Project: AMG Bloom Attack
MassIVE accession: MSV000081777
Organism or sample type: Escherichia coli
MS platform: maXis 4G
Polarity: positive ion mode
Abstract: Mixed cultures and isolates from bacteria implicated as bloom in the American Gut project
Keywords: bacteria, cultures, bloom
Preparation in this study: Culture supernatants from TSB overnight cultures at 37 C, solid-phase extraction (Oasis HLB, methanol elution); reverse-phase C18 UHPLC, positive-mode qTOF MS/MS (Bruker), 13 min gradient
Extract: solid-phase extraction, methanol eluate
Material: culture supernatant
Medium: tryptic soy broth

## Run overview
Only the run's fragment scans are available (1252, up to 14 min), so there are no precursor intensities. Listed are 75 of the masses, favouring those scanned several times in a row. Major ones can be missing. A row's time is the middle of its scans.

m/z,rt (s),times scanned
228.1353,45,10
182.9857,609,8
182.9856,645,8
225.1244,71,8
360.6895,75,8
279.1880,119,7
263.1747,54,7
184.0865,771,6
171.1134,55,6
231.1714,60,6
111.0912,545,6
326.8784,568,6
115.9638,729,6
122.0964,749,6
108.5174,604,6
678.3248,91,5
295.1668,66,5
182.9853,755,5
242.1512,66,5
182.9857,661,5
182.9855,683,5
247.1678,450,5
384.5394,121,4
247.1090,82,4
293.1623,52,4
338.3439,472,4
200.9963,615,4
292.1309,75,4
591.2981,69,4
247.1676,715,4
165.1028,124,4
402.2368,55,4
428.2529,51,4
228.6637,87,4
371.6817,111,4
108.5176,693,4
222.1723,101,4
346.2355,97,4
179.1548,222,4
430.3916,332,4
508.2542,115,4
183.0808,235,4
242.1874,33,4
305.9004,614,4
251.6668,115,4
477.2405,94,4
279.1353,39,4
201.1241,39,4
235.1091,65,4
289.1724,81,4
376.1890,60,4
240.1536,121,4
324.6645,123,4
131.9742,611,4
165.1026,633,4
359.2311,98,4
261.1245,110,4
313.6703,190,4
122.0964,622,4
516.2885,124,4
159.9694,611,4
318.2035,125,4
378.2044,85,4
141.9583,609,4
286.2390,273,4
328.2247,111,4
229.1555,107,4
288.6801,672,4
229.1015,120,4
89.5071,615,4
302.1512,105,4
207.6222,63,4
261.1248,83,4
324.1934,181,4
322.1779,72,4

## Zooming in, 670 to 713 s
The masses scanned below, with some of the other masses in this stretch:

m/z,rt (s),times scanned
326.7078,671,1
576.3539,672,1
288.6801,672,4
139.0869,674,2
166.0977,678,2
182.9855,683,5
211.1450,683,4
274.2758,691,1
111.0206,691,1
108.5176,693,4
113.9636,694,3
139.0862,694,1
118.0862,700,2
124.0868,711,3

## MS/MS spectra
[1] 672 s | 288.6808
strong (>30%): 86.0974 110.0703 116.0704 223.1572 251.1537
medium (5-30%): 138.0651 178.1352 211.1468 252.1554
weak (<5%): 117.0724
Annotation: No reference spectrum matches. No formula scored well. Low-mass fragments fit 86.0974 C5H12N+.

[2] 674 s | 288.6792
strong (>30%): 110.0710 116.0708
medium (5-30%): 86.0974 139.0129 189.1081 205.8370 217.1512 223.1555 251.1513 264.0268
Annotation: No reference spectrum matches. No formula scored well. Low-mass fragments fit 86.0974 C5H12N+.

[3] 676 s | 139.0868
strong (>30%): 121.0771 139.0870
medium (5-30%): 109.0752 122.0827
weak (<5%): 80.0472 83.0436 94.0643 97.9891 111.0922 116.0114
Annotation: Ion C7H11N2O+, likely [M+H]+ of C7H10N2O; structure open. (p = 0.86).
Peak formulas, by exact mass: 139.0870 precursor | 121.0771 C7H9N2+ loss of H2O | 111.0922 C6H11N2+ loss of CO | 109.0752 C6H9N2+ loss of CH2O | 94.0643 C6H8N+ loss of CH3NO

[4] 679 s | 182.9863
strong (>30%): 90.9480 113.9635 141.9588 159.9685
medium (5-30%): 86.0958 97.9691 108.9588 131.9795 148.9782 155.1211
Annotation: Likely inorganic or metal-containing ion. This scan alone may not settle the call. (p = 0.74)

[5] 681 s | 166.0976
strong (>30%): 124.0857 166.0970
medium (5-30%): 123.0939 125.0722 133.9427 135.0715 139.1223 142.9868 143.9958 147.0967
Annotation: Ion C8H12N3O+, likely [M+H]+ of C8H11N3O; structure open. This scan alone may not settle the call. (p = 0.87).
Peak formulas, by exact mass: 166.0970 precursor | 125.0722 C6H9N2O+ loss of C2H3N | 124.0857 C6H10N3+ loss of C2H2O

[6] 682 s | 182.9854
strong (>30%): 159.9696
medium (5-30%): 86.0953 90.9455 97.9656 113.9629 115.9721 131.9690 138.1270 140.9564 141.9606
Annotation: Likely inorganic or metal-containing ion. This scan alone may not settle the call. (p = 0.78)

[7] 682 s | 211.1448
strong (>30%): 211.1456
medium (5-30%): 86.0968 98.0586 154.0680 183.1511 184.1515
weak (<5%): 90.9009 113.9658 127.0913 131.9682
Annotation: Ion formula probably C11H19N2O2+.

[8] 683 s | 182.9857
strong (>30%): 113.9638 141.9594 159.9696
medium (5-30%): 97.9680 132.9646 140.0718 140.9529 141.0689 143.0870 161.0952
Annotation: Likely inorganic or metal-containing ion. This scan alone may not settle the call. (p = 0.78)

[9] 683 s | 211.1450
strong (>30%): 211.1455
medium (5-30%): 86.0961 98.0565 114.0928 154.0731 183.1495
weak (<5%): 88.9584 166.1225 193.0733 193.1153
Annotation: Tentatively Cyclo(proline-leucine), CC(C)CC1NC(=O)C2CCCN2C1=O or a related isomer (C11H18N2O2, [M+H]+). (p = 0.57). Class: Carboxylic acids and derivatives.
Peak formulas, by exact mass: 211.1455 precursor | 183.1495 C10H19N2O+ loss of CO | 166.1225 C10H16NO+ loss of CH3NO | 114.0928 C6H12NO+ loss of C5H7NO | 86.0961 C5H12N+

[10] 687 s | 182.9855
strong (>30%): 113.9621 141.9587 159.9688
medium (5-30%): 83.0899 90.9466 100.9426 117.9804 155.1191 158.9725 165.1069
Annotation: Likely inorganic or metal-containing ion. This scan alone may not settle the call. (p = 0.78)

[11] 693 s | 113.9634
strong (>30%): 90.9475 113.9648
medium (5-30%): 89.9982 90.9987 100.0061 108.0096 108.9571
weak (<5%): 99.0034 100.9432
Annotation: Likely inorganic or metal-containing ion. (p = 0.80)

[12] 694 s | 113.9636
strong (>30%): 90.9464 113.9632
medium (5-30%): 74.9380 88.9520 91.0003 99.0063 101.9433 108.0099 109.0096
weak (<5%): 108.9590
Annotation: Likely iron adduct ion: FeC2H4NO+. This scan alone may not settle the call. (p = 0.94)

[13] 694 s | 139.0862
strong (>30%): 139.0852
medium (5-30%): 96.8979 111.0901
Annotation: Ion C7H11N2O+, likely [M+H]+ of C7H10N2O; structure open. This scan alone may not settle the call. (p = 0.75).
Chance of each structure for C7H10N2O [M+H]+: N-(5-imino-3-methylcyclopenten-1-yl)formamide, CC1C=C(NC=O)C(=N)C1: 9% | N-(4-methyl-1,2-dihydropyridin-6-yl)formamide, CC1=CCNC(NC=O)=C1: 3% | 3-amino-5,6,7,7a-tetrahydro-1H-pyrrolizin-1-one, NC1=CC(=O)C2CCCN12: 3% | not listed: 85%
Peak formulas, by exact mass: 139.0852 precursor | 111.0901 C6H11N2+ loss of CO

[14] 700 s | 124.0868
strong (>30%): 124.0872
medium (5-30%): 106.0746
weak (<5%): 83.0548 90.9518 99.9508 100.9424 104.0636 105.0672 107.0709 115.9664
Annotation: Ion formula probably C6H10N3+.

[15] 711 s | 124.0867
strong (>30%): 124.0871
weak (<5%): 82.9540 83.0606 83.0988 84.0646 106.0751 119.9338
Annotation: Ion formula probably C6H10N3+.

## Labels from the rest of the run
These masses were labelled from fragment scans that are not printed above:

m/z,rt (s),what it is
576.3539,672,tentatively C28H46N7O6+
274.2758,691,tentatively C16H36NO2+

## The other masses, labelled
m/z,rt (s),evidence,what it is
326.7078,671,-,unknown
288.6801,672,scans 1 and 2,unknown
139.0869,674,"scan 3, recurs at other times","probably C7H10N2O [M+H]+ (perhaps background, or a peak's tail)"
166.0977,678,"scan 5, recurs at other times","probably C8H11N3O [M+H]+ (perhaps background, or a peak's tail)"
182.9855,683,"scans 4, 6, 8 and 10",probably an inorganic or metal-containing ion
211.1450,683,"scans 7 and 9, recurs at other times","tentatively Cyclo(proline-leucine) or an isomer, C11H18N2O2 [M+H]+ (perhaps background, or a peak's tail)"
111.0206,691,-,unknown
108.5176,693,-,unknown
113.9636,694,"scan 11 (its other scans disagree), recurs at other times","probably an inorganic or metal-containing ion (perhaps background, or a peak's tail)"
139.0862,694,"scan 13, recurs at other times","probably C7H10N2O [M+H]+ (perhaps background, or a peak's tail)"
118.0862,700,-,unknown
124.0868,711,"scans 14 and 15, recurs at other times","tentatively C6H10N3+ (perhaps background, or a peak's tail)"